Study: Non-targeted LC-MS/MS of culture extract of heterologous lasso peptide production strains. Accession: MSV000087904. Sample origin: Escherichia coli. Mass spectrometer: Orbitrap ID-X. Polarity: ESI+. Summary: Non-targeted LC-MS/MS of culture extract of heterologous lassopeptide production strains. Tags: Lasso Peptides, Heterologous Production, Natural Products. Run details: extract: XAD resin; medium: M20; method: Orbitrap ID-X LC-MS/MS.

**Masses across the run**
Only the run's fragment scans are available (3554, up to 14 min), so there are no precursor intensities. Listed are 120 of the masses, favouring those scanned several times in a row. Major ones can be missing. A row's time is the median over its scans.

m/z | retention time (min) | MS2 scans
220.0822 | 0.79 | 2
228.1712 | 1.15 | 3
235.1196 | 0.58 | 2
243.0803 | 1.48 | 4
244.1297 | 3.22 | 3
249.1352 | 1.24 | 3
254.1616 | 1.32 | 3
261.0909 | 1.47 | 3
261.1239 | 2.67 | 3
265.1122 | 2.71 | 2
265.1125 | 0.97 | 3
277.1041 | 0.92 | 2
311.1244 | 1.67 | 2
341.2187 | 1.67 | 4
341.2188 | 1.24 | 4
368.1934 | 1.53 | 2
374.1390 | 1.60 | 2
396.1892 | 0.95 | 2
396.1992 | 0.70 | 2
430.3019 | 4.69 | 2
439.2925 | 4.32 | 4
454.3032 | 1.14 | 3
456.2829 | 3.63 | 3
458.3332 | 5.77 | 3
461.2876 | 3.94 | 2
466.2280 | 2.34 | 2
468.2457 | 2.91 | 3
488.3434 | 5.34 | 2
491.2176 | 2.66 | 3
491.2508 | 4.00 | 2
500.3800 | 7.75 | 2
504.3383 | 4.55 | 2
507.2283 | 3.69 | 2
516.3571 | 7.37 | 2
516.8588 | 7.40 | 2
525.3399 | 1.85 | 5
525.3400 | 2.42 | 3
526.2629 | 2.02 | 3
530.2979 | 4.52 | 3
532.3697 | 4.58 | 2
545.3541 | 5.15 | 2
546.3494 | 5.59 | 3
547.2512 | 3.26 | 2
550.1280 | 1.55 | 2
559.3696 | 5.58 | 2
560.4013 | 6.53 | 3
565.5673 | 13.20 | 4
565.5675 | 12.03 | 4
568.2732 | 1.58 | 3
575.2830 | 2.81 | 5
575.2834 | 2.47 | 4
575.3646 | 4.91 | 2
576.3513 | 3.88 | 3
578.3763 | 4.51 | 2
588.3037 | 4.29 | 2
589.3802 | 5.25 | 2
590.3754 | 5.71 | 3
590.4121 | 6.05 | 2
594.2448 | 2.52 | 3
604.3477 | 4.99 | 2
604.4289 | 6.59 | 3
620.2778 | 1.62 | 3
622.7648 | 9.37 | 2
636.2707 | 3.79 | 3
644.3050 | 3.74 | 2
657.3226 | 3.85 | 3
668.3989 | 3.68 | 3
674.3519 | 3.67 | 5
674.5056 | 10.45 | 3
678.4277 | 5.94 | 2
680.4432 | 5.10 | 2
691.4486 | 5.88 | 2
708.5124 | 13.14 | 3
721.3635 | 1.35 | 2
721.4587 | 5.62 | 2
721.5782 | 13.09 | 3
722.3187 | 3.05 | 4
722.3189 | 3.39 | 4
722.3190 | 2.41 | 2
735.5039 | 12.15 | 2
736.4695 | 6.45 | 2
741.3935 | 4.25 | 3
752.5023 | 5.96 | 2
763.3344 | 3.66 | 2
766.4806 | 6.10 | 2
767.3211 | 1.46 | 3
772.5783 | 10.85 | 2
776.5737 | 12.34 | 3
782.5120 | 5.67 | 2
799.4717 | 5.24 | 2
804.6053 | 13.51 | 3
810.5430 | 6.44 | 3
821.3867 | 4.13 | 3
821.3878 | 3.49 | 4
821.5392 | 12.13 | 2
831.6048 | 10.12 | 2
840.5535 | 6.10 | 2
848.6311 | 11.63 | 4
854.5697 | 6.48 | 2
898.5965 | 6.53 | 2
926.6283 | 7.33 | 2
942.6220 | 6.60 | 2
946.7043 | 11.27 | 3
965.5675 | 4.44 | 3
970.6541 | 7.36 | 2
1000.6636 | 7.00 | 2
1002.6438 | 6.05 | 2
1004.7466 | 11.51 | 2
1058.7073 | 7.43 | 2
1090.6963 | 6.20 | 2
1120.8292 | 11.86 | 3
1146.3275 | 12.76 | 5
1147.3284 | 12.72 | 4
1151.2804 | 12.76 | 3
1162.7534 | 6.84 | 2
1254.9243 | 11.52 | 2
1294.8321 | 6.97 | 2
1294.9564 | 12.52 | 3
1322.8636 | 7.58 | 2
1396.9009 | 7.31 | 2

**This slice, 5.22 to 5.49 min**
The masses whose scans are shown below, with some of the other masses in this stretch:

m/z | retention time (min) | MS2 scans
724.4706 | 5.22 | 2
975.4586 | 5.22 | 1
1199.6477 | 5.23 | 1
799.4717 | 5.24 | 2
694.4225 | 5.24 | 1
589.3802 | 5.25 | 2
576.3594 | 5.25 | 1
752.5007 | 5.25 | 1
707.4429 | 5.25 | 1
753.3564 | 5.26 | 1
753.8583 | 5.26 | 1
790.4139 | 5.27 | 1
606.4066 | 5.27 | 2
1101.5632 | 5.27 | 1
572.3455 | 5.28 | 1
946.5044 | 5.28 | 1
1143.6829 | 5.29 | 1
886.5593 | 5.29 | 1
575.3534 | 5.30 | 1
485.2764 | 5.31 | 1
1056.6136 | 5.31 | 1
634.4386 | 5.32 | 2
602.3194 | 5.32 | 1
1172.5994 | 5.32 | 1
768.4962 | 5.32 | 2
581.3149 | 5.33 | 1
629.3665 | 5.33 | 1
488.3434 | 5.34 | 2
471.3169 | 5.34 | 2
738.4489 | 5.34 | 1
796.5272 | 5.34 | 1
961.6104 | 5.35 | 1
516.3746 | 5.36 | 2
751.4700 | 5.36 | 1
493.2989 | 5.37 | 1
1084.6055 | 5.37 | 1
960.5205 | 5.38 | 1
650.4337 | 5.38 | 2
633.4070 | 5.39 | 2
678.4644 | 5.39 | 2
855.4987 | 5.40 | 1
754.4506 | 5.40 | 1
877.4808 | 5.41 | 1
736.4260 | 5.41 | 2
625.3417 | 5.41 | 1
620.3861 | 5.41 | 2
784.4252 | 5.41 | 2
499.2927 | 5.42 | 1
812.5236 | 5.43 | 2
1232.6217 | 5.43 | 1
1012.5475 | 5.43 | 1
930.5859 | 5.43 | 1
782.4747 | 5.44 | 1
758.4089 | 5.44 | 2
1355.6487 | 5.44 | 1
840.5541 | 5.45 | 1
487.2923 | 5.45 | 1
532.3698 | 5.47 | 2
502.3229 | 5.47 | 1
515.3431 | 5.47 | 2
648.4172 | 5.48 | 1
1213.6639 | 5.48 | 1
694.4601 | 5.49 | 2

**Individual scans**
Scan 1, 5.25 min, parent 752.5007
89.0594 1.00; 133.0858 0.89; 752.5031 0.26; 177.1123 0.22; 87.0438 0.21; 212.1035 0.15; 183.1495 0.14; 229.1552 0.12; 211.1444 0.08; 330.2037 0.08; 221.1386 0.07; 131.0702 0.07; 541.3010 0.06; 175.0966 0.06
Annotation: Ion C34H74NO16+, likely [M+NH4]+ of C34H70O16; structure open. Confidence 0.78. Class: Organooxygen compounds.

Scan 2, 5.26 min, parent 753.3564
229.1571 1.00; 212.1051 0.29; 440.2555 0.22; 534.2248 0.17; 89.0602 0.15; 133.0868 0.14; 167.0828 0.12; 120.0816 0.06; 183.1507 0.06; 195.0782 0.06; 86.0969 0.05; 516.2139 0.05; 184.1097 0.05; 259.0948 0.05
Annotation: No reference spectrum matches. No formula scored well. By mass alone: 89.0602 C4H9O2+, 86.0969 C5H12N+.

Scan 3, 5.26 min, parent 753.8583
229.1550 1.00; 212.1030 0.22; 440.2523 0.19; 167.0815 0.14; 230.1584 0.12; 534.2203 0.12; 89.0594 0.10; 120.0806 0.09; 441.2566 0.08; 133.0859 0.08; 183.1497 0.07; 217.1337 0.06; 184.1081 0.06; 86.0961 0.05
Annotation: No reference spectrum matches. No formula scored well. By mass alone: 167.0815 C8H11N2O2+, 120.0806 C8H10N+, 89.0594 C4H9O2+, 86.0961 C5H12N+.

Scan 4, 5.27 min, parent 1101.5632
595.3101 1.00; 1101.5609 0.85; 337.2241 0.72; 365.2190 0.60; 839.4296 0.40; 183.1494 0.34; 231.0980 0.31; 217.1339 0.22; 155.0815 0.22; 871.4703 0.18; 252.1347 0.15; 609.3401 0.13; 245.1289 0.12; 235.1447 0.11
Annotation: Ion C55H77N10O14+, likely [M+H]+ of C55H76N10O14; structure open. Confidence 0.81.

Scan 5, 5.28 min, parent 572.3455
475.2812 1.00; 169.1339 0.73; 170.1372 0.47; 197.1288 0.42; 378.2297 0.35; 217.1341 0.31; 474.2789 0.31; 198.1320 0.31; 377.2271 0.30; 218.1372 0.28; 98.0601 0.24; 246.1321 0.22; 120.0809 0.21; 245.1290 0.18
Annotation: Ion formula probably C30H46N5O6+. Confidence 0.81.

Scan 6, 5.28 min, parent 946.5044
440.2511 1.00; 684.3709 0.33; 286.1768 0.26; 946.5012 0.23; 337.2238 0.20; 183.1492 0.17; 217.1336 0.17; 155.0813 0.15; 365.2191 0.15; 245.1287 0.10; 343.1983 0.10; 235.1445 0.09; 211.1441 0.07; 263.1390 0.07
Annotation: Ion C48H68N9O11+, likely [M+H]+ of C48H67N9O11; structure open. Confidence 0.82.

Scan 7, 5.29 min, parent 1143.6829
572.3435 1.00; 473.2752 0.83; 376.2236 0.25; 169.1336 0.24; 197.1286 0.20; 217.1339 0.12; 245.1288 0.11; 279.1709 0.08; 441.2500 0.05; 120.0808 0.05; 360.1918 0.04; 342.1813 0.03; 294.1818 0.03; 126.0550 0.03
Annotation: Composition C60H91N10O12+; not identified further. Confidence 0.95. Class: Polypeptides.

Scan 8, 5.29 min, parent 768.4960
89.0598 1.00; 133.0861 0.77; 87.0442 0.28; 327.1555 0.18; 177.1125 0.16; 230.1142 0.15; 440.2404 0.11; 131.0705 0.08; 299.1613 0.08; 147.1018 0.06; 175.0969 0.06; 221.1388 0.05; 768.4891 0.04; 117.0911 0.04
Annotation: Ion C34H74NO17+, likely [M+NH4]+ of C34H70O17; structure open. Confidence 0.87. Class: Organooxygen compounds.
Candidates for C34H70O17 [M+NH4]+, with the chance of each:
- CCC(CO)(COCCOCCOCCOCCOCCOCCOCCO)COCCOCCOCCOCCOCCOCCOCCO (in silico), p=7%
- CCC(COCCOCCOCCOCCO)(COCCOCCOCCOCCOCCO)COCCOCCOCCOCCOCCO (in silico), p=4%
- something else, p=89%

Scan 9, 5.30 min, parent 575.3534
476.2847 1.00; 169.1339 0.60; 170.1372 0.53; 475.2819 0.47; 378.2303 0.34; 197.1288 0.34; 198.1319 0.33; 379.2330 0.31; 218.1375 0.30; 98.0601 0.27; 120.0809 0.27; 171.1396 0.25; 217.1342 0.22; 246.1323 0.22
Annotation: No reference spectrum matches. No formula scored well. By mass alone: 169.1339 C9H17N2O+, 120.0809 C8H10N+, 98.0601 C5H8NO+. Often a marker: 120.0809 (phenylalanine immonium); isomers are possible.

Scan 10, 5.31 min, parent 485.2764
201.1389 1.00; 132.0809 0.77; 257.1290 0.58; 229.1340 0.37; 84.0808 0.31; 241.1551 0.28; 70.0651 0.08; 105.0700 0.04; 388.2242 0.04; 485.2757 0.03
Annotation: Ion C26H37N4O5+, likely [M+H]+ of C26H36N4O5; structure open. Confidence 0.86.

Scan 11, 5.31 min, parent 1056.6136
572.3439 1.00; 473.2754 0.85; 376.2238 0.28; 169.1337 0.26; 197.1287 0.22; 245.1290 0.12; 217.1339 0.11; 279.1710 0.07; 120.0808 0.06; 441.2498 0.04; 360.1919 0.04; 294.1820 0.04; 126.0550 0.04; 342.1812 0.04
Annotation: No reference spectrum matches. No formula scored well. By mass alone: 169.1337 C9H17N2O+, 120.0808 C8H10N+.

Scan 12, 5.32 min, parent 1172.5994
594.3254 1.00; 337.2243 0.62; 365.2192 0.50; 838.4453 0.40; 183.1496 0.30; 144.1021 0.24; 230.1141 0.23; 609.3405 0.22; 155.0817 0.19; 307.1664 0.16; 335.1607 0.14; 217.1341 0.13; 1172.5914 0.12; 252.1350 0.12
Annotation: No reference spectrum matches. No formula scored well. By mass alone: 155.0817 C7H11N2O2+, 144.1021 C7H14NO2+.

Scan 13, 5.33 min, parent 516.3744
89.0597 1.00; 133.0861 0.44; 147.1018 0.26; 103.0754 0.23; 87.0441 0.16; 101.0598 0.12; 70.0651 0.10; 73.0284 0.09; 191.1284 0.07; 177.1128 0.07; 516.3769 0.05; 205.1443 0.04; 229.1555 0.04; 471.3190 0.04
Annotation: Ion C24H54NO10+, likely [M+NH4]+ of C24H50O10; structure open. Confidence 0.83. Class: Organooxygen compounds.

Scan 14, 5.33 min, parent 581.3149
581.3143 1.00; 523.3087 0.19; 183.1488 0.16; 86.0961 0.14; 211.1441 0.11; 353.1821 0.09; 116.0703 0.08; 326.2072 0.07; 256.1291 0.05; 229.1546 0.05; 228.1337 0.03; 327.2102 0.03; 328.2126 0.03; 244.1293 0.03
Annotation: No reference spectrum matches. No formula scored well. By mass alone: 116.0703 C5H10NO2+, 86.0961 C5H12N+. Often a marker: 86.0961 (leucine or isoleucine immonium); isomers are possible.

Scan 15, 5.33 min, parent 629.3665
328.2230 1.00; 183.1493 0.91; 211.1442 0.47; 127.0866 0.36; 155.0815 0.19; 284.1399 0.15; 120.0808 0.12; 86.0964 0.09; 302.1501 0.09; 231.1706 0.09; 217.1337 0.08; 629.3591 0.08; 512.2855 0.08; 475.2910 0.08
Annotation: [M+H]+ of C32H48N6O7; a weak lead is CCC(C)C(NC(=O)C1CCCN1C(=O)C(Cc1ccccc1)NC(=O)C1CCCN1C(=O)CN)C(=O)NC(C(=O)O)C(C)C or something close to it. Confidence 0.52.
Candidates for C32H48N6O7 [M+H]+, with the chance of each:
- CCC(C)C(NC(=O)C1CCCN1C(=O)C(Cc1ccccc1)NC(=O)C1CCCN1C(=O)CN)C(=O)NC(C(=O)O)C(C)C, p=42%
- CC(C)CC(NC(=O)C1CCCN1C(=O)C(Cc1ccccc1)NC(=O)C1CCCN1C(=O)CN)C(=O)NC(C(=O)O)C(C)C (in silico), p=7%
- something else, p=51%

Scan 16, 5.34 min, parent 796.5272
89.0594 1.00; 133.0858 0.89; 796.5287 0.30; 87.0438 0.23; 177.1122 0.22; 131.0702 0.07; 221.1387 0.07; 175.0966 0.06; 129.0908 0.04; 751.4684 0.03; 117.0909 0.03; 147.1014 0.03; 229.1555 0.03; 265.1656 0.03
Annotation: Ion C36H78NO17+, likely [M+NH4]+ of C36H74O17; structure open. Confidence 0.77. Class: Organooxygen compounds.

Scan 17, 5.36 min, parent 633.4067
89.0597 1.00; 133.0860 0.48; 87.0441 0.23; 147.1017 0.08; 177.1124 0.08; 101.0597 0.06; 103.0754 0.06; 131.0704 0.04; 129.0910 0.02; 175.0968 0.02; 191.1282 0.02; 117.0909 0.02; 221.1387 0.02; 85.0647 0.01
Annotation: Ion formula probably C29H61O14+. Confidence 0.72. Class: Organooxygen compounds.

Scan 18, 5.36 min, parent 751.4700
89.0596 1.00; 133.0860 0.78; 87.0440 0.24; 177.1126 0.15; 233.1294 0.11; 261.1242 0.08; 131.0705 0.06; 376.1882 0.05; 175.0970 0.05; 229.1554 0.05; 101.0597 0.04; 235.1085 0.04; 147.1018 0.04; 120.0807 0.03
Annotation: Comes out with scan 8, and the two masses fit one molecule, C34H70O17, as [M+NH4]+ there and [M+H]+ here. That would make the ion C34H71O17+.

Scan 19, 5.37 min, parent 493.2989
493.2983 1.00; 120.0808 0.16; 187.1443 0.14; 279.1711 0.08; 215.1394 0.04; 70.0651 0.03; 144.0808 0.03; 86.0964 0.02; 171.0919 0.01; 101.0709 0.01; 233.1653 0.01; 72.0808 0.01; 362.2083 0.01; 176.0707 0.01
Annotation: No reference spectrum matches. No formula scored well. By mass alone: 171.0919 C11H11N2+, 144.0808 C10H10N+, 120.0808 C8H10N+, 86.0964 C5H12N+, 70.0651 C4H8N+. Often a marker: 120.0808 (phenylalanine immonium), 70.0651 (proline immonium); isomers are possible.

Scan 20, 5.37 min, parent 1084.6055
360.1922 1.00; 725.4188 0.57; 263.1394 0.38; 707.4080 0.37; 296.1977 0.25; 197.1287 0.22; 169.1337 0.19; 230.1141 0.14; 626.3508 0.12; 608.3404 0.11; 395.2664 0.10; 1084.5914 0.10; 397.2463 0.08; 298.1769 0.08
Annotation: [M+H]+ of C52H81N11O14; a weak lead is CC(C)C(NC(=O)C(NC(=O)C1CCCN1C(=O)C(NC(=O)C(CCC(N)=O)NC(=O)C(N)C(C)O)C(C)O)C(C)C)C(=O)NC(C(=O)N1CCCC1C(=O)N1CCCC1C(=O)NC(Cc1ccccc1)C(=O)O)C(C)C or something close to it. Confidence 0.51. Class: Carboxylic acids and derivatives.
Candidates for C52H81N11O14 [M+H]+, with the chance of each:
- CC(C)C(NC(=O)C(NC(=O)C1CCCN1C(=O)C(NC(=O)C(CCC(N)=O)NC(=O)C(N)C(C)O)C(C)O)C(C)C)C(=O)NC(C(=O)N1CCCC1C(=O)N1CCCC1C(=O)NC(Cc1ccccc1)C(=O)O)C(C)C, p=15%
- something else, p=85%

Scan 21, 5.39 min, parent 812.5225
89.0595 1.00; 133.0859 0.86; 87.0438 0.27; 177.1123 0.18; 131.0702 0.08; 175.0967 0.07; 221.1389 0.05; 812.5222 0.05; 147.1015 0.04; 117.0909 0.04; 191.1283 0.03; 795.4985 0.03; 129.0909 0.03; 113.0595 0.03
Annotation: Ion C36H78NO18+, likely [M+NH4]+ of C36H74O18; structure open. Confidence 0.84. Class: Organooxygen compounds. A better scan would help confirm this.
Candidates for C36H74O18 [M+NH4]+, with the chance of each:
- CCC(COCCOCCOCCOCCOCCO)(COCCOCCOCCOCCOCCO)COCCOCCOCCOCCOCCO, p=29%
- CCC(COCCOCCOCCOCCO)(COCCOCCOCCOCCO)COCCOCCOCCOCCOCCOCCOCCO (in silico), p=4%
- CCC(CO)(COCCOCCOCCOCCOCCOCCOCCO)COCCOCCOCCOCCOCCOCCOCCOCCO (in silico), p=3%
- something else, p=64%

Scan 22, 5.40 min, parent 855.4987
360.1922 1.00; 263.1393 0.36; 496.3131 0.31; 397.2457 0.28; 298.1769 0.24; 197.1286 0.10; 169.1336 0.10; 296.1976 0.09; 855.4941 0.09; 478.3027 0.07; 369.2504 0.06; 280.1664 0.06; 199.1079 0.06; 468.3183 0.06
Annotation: [M+H]+ of C43H66N8O10; a weak lead is CC(C)C(NC(=O)C(NC(=O)C1CCCN1C(=O)C(N)C(C)O)C(C)C)C(=O)NC(C(=O)N1CCCC1C(=O)N1CCCC1C(=O)NC(Cc1ccccc1)C(=O)O)C(C)C or something close to it. Confidence 0.64. Class: Polypeptides.

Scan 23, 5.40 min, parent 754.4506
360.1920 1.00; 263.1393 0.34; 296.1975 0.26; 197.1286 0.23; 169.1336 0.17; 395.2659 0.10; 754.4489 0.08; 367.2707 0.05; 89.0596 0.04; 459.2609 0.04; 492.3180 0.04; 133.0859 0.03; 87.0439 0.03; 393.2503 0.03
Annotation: Ion C39H60N7O8+, likely [M+H]+ of C39H59N7O8; structure open. Confidence 0.87. Class: Polypeptides.
Candidates for C39H59N7O8 [M+H]+, with the chance of each:
- CC(C)C(N)C(=O)N1CCCC1C(=O)NC(C(=O)NC(C(=O)N1CCCC1C(=O)N1CCCC1C(=O)NC(Cc1ccccc1)C(=O)O)C(C)C)C(C)C (in silico), p=12%
- something else, p=88%

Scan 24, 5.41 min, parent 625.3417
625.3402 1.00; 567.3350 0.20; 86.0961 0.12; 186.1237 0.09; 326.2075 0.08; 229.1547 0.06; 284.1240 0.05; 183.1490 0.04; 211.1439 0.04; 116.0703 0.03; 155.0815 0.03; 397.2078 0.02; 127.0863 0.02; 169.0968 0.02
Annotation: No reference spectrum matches. No formula scored well. By mass alone: 155.0815 C7H11N2O2+, 127.0863 C6H11N2O+, 116.0703 C5H10NO2+, 86.0961 C5H12N+. Often a marker: 86.0961 (leucine or isoleucine immonium); isomers are possible.

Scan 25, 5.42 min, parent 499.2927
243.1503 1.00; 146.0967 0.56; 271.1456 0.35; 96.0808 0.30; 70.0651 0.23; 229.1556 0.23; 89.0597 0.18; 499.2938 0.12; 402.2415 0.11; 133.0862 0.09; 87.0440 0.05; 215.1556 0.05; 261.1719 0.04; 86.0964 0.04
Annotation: Ion C27H39N4O5+, likely [M+H]+ of C27H38N4O5; structure open. A better scan would help confirm this. Confidence 0.80.

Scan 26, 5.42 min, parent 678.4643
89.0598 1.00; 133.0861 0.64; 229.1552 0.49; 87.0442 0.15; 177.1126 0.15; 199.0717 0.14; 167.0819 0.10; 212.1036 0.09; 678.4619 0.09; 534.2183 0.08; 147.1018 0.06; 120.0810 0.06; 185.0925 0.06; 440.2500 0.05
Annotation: Ion C31H68NO14+, likely [M+NH4]+ of C31H64O14; structure open. A better scan would help confirm this. Confidence 0.85.

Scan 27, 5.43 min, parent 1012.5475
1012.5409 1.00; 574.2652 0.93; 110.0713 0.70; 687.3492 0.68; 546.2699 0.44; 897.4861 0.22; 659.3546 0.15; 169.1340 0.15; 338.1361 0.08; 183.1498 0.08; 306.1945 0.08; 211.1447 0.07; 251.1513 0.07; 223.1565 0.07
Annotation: Ion C48H74N11O13+, likely [M+H]+ of C48H73N11O13; structure open. Confidence 0.74.

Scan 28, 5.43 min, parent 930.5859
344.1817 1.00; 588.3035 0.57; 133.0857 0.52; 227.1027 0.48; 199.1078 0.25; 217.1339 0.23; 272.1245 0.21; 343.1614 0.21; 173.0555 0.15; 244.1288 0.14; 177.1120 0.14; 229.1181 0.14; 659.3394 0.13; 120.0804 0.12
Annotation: Ion formula probably C41H88NO21+. A better scan would help confirm this.

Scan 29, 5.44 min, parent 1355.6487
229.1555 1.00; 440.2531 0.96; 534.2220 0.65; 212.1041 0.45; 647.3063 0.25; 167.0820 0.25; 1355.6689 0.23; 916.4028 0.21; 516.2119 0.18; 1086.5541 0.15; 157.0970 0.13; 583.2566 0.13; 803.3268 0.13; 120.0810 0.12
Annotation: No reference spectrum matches. No formula scored well. By mass alone: 167.0820 C8H11N2O2+, 157.0970 C7H13N2O2+, 120.0810 C8H10N+.

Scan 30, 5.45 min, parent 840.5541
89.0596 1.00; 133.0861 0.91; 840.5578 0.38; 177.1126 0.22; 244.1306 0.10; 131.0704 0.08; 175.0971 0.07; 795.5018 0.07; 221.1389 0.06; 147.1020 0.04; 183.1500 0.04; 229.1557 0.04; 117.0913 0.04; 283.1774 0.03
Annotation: Ion formula probably C38H82NO18+. Confidence 0.57.

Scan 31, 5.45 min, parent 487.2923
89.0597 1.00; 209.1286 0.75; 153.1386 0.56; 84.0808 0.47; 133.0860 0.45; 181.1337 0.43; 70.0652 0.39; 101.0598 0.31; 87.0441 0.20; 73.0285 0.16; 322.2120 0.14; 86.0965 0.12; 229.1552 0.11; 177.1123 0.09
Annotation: Ion formula probably C26H39N4O5+. Confidence 0.72.

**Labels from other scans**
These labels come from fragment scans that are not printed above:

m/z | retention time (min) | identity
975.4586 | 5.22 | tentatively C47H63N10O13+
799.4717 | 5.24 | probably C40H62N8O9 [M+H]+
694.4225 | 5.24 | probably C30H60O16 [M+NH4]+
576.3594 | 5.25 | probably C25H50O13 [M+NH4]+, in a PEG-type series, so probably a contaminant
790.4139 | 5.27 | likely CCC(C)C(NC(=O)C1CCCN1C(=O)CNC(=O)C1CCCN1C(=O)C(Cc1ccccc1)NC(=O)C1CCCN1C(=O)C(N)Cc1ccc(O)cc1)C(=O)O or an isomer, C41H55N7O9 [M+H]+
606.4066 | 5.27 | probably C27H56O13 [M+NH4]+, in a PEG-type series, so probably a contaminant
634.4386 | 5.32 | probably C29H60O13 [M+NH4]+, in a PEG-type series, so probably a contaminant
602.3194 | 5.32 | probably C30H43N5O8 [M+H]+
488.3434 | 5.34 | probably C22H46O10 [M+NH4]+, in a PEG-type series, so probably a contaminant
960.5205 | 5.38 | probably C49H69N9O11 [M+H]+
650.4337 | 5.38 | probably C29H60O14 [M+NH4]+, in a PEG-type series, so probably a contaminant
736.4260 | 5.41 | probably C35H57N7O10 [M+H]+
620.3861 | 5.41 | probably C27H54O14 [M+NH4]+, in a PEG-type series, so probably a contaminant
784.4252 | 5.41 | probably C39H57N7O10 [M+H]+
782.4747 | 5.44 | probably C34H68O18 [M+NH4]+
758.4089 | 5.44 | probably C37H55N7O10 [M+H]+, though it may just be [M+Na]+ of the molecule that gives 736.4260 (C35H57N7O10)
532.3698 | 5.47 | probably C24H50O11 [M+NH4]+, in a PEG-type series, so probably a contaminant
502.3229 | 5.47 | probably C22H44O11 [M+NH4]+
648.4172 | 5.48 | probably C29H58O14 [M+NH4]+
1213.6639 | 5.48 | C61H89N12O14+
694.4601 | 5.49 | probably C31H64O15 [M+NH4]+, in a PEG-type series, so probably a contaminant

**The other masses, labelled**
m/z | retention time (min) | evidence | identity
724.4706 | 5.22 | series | probably an ethoxylated polymer, in a series 44.026 Da apart in neutral mass
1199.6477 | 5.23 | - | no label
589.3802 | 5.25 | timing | probably [M+H]+ of the molecule that gives 606.4066 (C27H56O13), in a PEG-type series, so probably a contaminant
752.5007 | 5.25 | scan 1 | probably C34H70O16 [M+NH4]+
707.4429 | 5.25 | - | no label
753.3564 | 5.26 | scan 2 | no label
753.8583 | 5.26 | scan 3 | no label
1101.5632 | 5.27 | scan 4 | probably C55H76N10O14 [M+H]+
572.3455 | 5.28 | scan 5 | tentatively C30H46N5O6+
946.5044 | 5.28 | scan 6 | probably C48H67N9O11 [M+H]+
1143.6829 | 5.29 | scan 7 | C60H91N10O12+
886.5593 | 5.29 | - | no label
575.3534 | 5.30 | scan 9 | no label
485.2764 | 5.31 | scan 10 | probably C26H36N4O5 [M+H]+
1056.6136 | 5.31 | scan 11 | no label
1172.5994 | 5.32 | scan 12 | no label
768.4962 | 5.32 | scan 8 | probably C34H70O17 [M+NH4]+, in a PEG-type series, so probably a contaminant
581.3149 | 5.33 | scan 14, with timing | probably [M+Na]+ of the molecule that gives 576.3594 (C25H50O13), in a PEG-type series, so probably a contaminant
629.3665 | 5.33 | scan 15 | tentatively CCC(C)C(NC(=O)C1CCCN1C(=O)C(Cc1ccccc1)NC(=O)C1CCCN1C(=O)CN)C(=O)NC(C(=O)O)C(C)C or an isomer, C32H48N6O7 [M+H]+
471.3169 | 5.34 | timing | probably [M+H]+ of the molecule that gives 488.3434 (C22H46O10), in a PEG-type series, so probably a contaminant
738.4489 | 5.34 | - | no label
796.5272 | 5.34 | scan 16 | probably C36H74O17 [M+NH4]+
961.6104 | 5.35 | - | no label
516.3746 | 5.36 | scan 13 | probably C24H50O10 [M+NH4]+
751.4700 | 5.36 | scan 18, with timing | probably [M+H]+ of the molecule that gives 768.4962 (C34H70O17), in a PEG-type series, so probably a contaminant
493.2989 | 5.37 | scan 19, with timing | probably [M+Na]+ of the molecule that gives 488.3434 (C22H46O10), in a PEG-type series, so probably a contaminant
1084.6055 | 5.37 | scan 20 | tentatively CC(C)C(NC(=O)C(NC(=O)C1CCCN1C(=O)C(NC(=O)C(CCC(N)=O)NC(=O)C(N)C(C)O)C(C)O)C(C)C)C(=O)NC(C(=O)N1CCCC1C(=O)N1CCCC1C(=O)NC(Cc1ccccc1)C(=O)O)C(C)C or an isomer, C52H81N11O14 [M+H]+
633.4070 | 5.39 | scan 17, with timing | probably [M+H]+ of the molecule that gives 650.4337 (C29H60O14), in a PEG-type series, so probably a contaminant
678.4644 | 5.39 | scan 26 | probably C31H64O14 [M+NH4]+, in a PEG-type series, so probably a contaminant
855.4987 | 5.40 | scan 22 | tentatively CC(C)C(NC(=O)C(NC(=O)C1CCCN1C(=O)C(N)C(C)O)C(C)C)C(=O)NC(C(=O)N1CCCC1C(=O)N1CCCC1C(=O)NC(Cc1ccccc1)C(=O)O)C(C)C or an isomer, C43H66N8O10 [M+H]+
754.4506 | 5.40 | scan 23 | probably C39H59N7O8 [M+H]+
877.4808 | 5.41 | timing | probably [M+Na]+ of the molecule that gives 855.4987 (C43H66N8O10)
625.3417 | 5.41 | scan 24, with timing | probably [M+Na]+ of the molecule that gives 620.3861 (C27H54O14), in a PEG-type series, so probably a contaminant
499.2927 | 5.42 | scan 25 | probably C27H38N4O5 [M+H]+
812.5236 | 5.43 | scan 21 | probably C36H74O18 [M+NH4]+, in a PEG-type series, so probably a contaminant
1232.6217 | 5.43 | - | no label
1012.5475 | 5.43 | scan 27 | probably C48H73N11O13 [M+H]+
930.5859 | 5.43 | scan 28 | tentatively C41H88NO21+
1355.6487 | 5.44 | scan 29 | no label
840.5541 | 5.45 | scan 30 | tentatively C38H82NO18+
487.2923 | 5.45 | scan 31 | tentatively C26H39N4O5+
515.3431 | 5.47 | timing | probably [M+H]+ of the molecule that gives 532.3698 (C24H50O11), in a PEG-type series, so probably a contaminant

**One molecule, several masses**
- At 5.25 min, 2 masses probably come from one molecule, C25H50O13, in a PEG-type series, so probably a contaminant: 576.3594 [M+NH4]+ and 581.3149 [M+Na]+.
- At 5.27 min, 2 masses probably come from one molecule, C27H56O13, in a PEG-type series, so probably a contaminant: 606.4066 [M+NH4]+ and 589.3802 [M+H]+.
- At 5.32 min, 2 masses probably come from one molecule, C34H70O17, in a PEG-type series, so probably a contaminant: 768.4962 [M+NH4]+ and 751.4700 [M+H]+.
- At 5.34 min, 3 masses probably come from one molecule, C22H46O10, in a PEG-type series, so probably a contaminant: 488.3434 [M+NH4]+, 471.3169 [M+H]+ and 493.2989 [M+Na]+.
- At 5.38 min, 2 masses probably come from one molecule, C29H60O14, in a PEG-type series, so probably a contaminant: 650.4337 [M+NH4]+ and 633.4070 [M+H]+.
- At 5.40 min, 2 masses probably come from one molecule, tentatively CC(C)C(NC(=O)C(NC(=O)C1CCCN1C(=O)C(N)C(C)O)C(C)C)C(=O)NC(C(=O)N1CCCC1C(=O)N1CCCC1C(=O)NC(Cc1ccccc1)C(=O)O)C(C)C or an isomer (C43H66N8O10): 855.4987 [M+H]+ and 877.4808 [M+Na]+.
- At 5.41 min, 2 masses probably come from one molecule, C27H54O14, in a PEG-type series, so probably a contaminant: 620.3861 [M+NH4]+ and 625.3417 [M+Na]+.
- At 5.47 min, 2 masses probably come from one molecule, C24H50O11, in a PEG-type series, so probably a contaminant: 532.3698 [M+NH4]+ and 515.3431 [M+H]+.